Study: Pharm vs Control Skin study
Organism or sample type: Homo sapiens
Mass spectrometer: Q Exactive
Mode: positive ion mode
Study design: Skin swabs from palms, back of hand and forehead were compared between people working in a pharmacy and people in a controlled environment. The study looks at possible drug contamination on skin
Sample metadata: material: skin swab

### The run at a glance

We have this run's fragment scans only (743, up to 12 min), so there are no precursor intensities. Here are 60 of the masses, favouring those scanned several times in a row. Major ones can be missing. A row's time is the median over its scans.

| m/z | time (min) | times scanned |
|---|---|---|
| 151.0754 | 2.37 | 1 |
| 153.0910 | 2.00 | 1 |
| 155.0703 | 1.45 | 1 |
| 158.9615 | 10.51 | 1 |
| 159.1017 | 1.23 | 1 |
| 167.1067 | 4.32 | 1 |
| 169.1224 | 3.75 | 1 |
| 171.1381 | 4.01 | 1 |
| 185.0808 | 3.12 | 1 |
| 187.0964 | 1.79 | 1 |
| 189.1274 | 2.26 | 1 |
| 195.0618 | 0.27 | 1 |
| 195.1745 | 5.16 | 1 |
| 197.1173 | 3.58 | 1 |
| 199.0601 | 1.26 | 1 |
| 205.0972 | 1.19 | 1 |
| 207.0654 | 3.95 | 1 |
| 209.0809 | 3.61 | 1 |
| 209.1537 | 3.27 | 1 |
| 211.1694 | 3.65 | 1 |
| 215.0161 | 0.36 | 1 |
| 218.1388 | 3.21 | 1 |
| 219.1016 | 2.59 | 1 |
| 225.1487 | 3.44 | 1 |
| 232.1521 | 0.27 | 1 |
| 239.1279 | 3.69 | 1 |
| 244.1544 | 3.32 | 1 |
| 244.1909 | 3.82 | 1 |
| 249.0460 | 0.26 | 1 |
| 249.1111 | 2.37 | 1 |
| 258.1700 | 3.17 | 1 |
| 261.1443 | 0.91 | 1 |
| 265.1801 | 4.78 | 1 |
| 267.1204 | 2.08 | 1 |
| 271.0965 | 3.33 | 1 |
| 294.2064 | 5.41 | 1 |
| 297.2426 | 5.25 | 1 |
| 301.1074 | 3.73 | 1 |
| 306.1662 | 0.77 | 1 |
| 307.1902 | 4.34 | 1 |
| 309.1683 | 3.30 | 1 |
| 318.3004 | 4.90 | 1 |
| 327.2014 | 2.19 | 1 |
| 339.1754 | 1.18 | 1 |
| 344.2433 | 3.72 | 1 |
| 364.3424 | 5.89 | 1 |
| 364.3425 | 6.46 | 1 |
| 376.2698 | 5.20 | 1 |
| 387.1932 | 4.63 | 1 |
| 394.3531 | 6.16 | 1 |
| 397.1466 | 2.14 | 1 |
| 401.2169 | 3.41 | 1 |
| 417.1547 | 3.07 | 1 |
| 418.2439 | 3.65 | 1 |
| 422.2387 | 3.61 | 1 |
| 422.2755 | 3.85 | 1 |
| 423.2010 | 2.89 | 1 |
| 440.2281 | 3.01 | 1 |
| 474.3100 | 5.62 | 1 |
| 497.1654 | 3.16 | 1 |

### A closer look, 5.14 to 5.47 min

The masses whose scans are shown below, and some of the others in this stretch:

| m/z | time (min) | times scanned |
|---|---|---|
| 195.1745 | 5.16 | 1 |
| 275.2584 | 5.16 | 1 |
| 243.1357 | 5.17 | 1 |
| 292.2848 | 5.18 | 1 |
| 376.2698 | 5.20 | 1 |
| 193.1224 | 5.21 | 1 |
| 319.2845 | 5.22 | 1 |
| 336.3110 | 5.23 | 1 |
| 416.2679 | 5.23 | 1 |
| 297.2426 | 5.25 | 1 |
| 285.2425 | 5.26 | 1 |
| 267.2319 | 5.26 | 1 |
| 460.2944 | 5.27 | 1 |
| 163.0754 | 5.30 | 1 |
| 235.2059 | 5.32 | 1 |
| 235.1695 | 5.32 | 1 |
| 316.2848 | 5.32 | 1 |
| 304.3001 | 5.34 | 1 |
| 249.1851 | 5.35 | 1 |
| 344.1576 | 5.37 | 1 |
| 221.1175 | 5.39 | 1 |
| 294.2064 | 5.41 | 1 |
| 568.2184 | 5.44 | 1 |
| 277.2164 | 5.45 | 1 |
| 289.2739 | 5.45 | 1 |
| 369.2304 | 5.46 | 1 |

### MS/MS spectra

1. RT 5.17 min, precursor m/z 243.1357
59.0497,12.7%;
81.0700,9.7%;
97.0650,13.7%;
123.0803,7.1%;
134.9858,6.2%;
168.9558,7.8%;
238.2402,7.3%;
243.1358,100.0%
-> Best ion formula, uncertain: C14H20NaO2+. (p = 0.66).
Chance of each structure for C14H20O2 [M+Na]+:
butibufen, CCC(C(=O)O)c1ccc(CC(C)C)cc1 (0.33)
Hexyl phenylacetate, CCCCCCOC(=O)Cc1ccccc1 (0.05)
CCOC(=O)C=CC1=CC2CC(C1)C2(C)C (0.04)
other (0.58)
Peak assignments:
59.0497 C3H7O+
81.0700 C6H9+
97.0650 C6H9O+
123.0803 C8H11O+
243.1358 precursor

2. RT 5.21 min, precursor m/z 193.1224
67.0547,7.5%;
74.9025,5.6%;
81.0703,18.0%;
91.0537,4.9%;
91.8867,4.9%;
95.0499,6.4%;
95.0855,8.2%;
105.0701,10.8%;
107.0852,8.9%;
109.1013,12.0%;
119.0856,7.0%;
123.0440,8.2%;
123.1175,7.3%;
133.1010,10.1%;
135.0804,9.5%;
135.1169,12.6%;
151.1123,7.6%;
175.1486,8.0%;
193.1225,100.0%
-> The ion is C12H17O2+. (p = 1.00).
Chance of each structure for C12H16O2 [M+H]+:
Dimethylbenzylcarbinyl acetate, CC(=O)OC(C)(C)Cc1ccccc1 (0.11)
alpha-Methylbenzyl butyrate, CCCC(=O)OC(C)c1ccccc1 (0.03)
other (0.86)
Peak assignments:
67.0547 C5H7+
81.0703 C6H9+
91.0537 C7H7+
95.0499 C6H7O+
95.0855 C7H11+
105.0701 C8H9+
107.0852 C8H11+
109.1013 C8H13+
119.0856 C9H11+
123.0440 C7H7O2+
123.1175 C9H15+
133.1010 C10H13+
135.0804 C9H11O+
135.1169 C10H15+
151.1123 C10H15O+
193.1225 precursor

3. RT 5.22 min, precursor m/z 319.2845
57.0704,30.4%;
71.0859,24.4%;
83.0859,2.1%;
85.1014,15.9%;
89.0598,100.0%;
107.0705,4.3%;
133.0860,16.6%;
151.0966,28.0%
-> Triethylene Glycol Monododecyl Ether, C18H38O4, [M+H]+, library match (level 2). SMILES CCCCCCCCCCCCOCCOCCOCCO Chain, branch and double-bond positions are not determined.
Peak assignments:
57.0704 C4H9+
71.0859 C5H11+
85.1014 C6H13+
107.0705 C4H11O3+
151.0966 C6H15O4+

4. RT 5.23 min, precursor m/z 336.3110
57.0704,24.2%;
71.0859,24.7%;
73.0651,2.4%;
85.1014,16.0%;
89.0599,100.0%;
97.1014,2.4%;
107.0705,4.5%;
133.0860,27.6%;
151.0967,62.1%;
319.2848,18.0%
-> Comes out with scan 3, and together they fit one molecule, C18H38O4, as [M+H]+ there and [M+NH4]+ here. [M+NH4]+ of C18H38O4: Triethylene Glycol Monododecyl Ether, CCCCCCCCCCCCOCCOCCOCCO, or an isomer much like it. (p = 0.93).
Chance of each structure for C18H38O4 [M+NH4]+:
Triethylene Glycol Monododecyl Ether, CCCCCCCCCCCCOCCOCCOCCO (0.35)
2-[2-[2-(10-methylundecoxy)ethoxy]ethoxy]ethanol, CC(C)CCCCCCCCCOCCOCCOCCO (0.06)
2-[2-[2-(3-methylundecoxy)ethoxy]ethoxy]ethanol, CCCCCCCCC(C)CCOCCOCCOCCO (0.05)
2-[2-[2-(9-methylundecoxy)ethoxy]ethoxy]ethanol, CCC(C)CCCCCCCCOCCOCCOCCO (0.04)
2-[2-[2-(5-methylundecoxy)ethoxy]ethoxy]ethanol, CCCCCCC(C)CCCCOCCOCCOCCO (0.03)
other (0.47)
Peak assignments:
57.0704 C4H9+
71.0859 C5H11+
85.1014 C6H13+
107.0705 C4H11O3+
151.0967 C6H15O4+
319.2848 C18H39O4+

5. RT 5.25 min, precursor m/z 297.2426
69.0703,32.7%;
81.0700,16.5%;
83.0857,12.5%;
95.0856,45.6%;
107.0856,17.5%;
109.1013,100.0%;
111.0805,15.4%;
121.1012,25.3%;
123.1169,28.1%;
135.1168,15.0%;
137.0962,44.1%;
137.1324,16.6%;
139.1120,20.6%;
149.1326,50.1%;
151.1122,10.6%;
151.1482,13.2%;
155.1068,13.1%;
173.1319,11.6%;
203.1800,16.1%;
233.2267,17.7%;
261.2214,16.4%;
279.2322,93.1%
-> The ion is C18H33O3+. (p = 1.00).
Peak assignments:
69.0703 C5H9+
81.0700 C6H9+
83.0857 C6H11+
95.0856 C7H11+
107.0856 C8H11+
109.1013 C8H13+
111.0805 C7H11O+
121.1012 C9H13+
123.1169 C9H15+
135.1168 C10H15+
137.0962 C9H13O+
137.1324 C10H17+
139.1120 C9H15O+
149.1326 C11H17+
151.1122 C10H15O+
151.1482 C11H19+
155.1068 C9H15O2+
203.1800 C15H23+
233.2267 C17H29+
261.2214 C18H29O+
279.2322 C18H31O2+

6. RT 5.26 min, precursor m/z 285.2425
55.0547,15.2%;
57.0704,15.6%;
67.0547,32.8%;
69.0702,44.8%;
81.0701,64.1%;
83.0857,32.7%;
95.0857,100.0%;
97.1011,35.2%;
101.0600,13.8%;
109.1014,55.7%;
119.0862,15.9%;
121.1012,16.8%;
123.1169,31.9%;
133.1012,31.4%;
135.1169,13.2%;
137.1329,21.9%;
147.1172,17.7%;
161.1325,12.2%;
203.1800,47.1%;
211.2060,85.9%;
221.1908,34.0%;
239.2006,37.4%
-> The ion is C17H33O3+. (p = 1.00).
Peak assignments:
55.0547 C4H7+
57.0704 C4H9+
67.0547 C5H7+
69.0702 C5H9+
81.0701 C6H9+
83.0857 C6H11+
95.0857 C7H11+
97.1011 C7H13+
101.0600 C5H9O2+
109.1014 C8H13+
119.0862 C9H11+
121.1012 C9H13+
123.1169 C9H15+
133.1012 C10H13+
135.1169 C10H15+
137.1329 C10H17+
147.1172 C11H15+
203.1800 C15H23+
211.2060 C14H27O+
221.1908 C15H25O+
239.2006 C15H27O2+

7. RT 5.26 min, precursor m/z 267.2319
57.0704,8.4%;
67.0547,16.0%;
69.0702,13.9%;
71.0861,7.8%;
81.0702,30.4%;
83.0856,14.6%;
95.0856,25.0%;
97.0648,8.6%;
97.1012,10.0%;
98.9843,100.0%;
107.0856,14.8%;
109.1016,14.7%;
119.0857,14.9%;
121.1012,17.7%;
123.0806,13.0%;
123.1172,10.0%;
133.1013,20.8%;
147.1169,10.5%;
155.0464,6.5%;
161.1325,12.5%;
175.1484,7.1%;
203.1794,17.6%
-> Likely formula C17H30O2 ([M+H]+, ion C17H31O2+). (p = 0.77).
Peak assignments:
57.0704 C4H9+
67.0547 C5H7+
69.0702 C5H9+
71.0861 C5H11+
81.0702 C6H9+
83.0856 C6H11+
95.0856 C7H11+
97.0648 C6H9O+
97.1012 C7H13+
107.0856 C8H11+
109.1016 C8H13+
119.0857 C9H11+
121.1012 C9H13+
123.0806 C8H11O+
123.1172 C9H15+
133.1013 C10H13+
203.1794 C15H23+

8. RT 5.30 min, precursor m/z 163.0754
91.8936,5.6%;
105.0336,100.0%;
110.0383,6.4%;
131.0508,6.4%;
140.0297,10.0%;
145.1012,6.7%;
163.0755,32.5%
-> Likely formula C10H10O2 ([M+H]+, ion C10H11O2+). (p = 0.98).
Chance of each structure for C10H10O2 [M+H]+:
Allyl benzoate, C=CCOC(=O)c1ccccc1 (0.33)
Benzoylacetone, CC(=O)CC(=O)c1ccccc1 (0.11)
1-(7-methoxycyclohepta-1,3,4,6-tetraen-1-yl)ethanone, COC1=CC=C=CC=C1C(C)=O (0.09)
other (0.47)
Peak assignments:
105.0336 C7H5O+
163.0755 precursor

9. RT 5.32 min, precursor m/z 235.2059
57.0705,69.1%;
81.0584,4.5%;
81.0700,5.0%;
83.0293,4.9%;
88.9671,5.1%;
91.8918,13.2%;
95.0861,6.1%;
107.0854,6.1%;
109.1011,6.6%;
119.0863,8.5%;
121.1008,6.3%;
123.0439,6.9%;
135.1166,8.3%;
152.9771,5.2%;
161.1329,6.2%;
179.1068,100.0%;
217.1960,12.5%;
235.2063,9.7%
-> The ion is C16H27O+.

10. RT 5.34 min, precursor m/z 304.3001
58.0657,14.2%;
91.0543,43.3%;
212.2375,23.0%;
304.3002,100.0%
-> [M]+ of C21H38N: Benzododecinium, CCCCCCCCCCCC[N+](C)(C)Cc1ccccc1, or an isomer much like it. (p = 0.97).
Peak assignments:
58.0657 C3H8N+
91.0543 C7H7+
212.2375 C14H30N+
304.3002 precursor

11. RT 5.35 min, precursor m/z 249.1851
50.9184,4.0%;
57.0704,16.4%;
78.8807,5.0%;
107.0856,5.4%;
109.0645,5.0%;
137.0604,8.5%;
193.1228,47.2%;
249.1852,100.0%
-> [M+H]+ of C16H24O2, probably 3',5'-Bis(tert-butyl)-4'-hydroxyacetophenone, CC(=O)c1cc(C(C)(C)C)c(O)c(C(C)(C)C)c1. (p = 0.75).
Chance of each structure for C16H24O2 [M+H]+:
3',5'-Bis(tert-butyl)-4'-hydroxyacetophenone, CC(=O)c1cc(C(C)(C)C)c(O)c(C(C)(C)C)c1 (0.75)
1-(3,5-ditert-butyl-2-hydroxyphenyl)ethanone, CC(=O)c1cc(C(C)(C)C)cc(C(C)(C)C)c1O (0.03)
7-tert-butyl-2,2,8-trimethyl-3,4-dihydrochromen-6-ol, Cc1c2c(cc(O)c1C(C)(C)C)CCC(C)(C)O2 (0.03)
other (0.19)
Peak assignments:
57.0704 C4H9+ from *C(C)(C)C
107.0856 C8H11+
109.0645 C7H9O+
137.0604 C8H9O2+
193.1228 C12H17O2+ from *c1cc(C(C)=O)cc(C(C)(C)C)c1O
249.1852 precursor

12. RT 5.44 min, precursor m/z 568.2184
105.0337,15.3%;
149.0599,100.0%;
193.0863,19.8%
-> Likely formula C30H30O10 ([M+NH4]+, ion C30H34NO10+). (p = 0.99).
Chance of each structure for C30H30O10 [M+NH4]+:
O=C(OCCOCCOC(=O)c1ccccc1C(=O)OCCOCCOC(=O)c1ccccc1)c1ccccc1 (in silico) (0.19)
other (0.81)
Peak assignments:
105.0337 C7H5O+
149.0599 C9H9O2+
193.0863 C11H13O3+

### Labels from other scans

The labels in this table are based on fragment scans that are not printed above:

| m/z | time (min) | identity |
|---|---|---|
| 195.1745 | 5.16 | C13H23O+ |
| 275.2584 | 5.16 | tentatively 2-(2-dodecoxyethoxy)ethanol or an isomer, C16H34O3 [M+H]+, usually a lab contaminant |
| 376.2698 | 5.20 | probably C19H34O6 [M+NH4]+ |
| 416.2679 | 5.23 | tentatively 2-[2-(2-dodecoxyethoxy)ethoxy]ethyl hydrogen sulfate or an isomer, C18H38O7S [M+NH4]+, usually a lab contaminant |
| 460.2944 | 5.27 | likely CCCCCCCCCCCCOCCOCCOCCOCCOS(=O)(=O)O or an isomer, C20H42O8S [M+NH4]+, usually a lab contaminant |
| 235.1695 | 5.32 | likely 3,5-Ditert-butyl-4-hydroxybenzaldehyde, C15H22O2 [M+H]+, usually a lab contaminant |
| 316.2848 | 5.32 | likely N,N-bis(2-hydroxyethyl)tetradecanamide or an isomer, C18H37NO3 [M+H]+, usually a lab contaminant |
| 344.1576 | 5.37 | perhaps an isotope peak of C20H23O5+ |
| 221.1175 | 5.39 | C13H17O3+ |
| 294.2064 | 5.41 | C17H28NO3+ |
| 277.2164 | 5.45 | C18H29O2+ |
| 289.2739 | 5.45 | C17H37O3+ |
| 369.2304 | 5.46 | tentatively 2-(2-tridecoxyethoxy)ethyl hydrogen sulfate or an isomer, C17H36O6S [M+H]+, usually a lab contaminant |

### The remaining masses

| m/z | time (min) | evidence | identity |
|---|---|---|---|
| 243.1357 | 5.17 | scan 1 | tentatively C14H20NaO2+ |
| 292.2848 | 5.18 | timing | probably [M+NH4]+ of the molecule that gives 275.2584 (tentatively 2-(2-dodecoxyethoxy)ethanol or an isomer), usually a lab contaminant |
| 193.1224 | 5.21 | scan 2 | C12H17O2+ |
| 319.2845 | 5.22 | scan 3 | putatively Triethylene Glycol Monododecyl Ether or an isomer, C18H38O4 [M+H]+, usually a lab contaminant |
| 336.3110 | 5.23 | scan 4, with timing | probably [M+NH4]+ of the molecule that gives 319.2845 (putatively Triethylene Glycol Monododecyl Ether or an isomer), usually a lab contaminant |
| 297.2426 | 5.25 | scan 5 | C18H33O3+ |
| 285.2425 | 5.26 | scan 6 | C17H33O3+ |
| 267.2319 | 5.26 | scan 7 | probably C17H30O2 [M+H]+ |
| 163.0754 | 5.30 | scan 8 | probably C10H10O2 [M+H]+ |
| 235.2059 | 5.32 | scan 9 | probably C16H27O+ |
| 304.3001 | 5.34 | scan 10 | Benzododecinium or an isomer, C21H38N [M]+, usually a lab contaminant |
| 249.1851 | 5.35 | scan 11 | likely 3',5'-Bis(tert-butyl)-4'-hydroxyacetophenone, C16H24O2 [M+H]+, usually a lab contaminant |
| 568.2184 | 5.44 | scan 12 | probably C30H30O10 [M+NH4]+ |

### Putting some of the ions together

- At 5.16 min, 2 masses probably come from one molecule, tentatively 2-(2-dodecoxyethoxy)ethanol or an isomer (C16H34O3), usually a lab contaminant: 275.2584 [M+H]+ and 292.2848 [M+NH4]+.
- At 5.22 min, 2 masses probably come from one molecule, putatively Triethylene Glycol Monododecyl Ether or an isomer (C18H38O4), usually a lab contaminant: 319.2845 [M+H]+ and 336.3110 [M+NH4]+.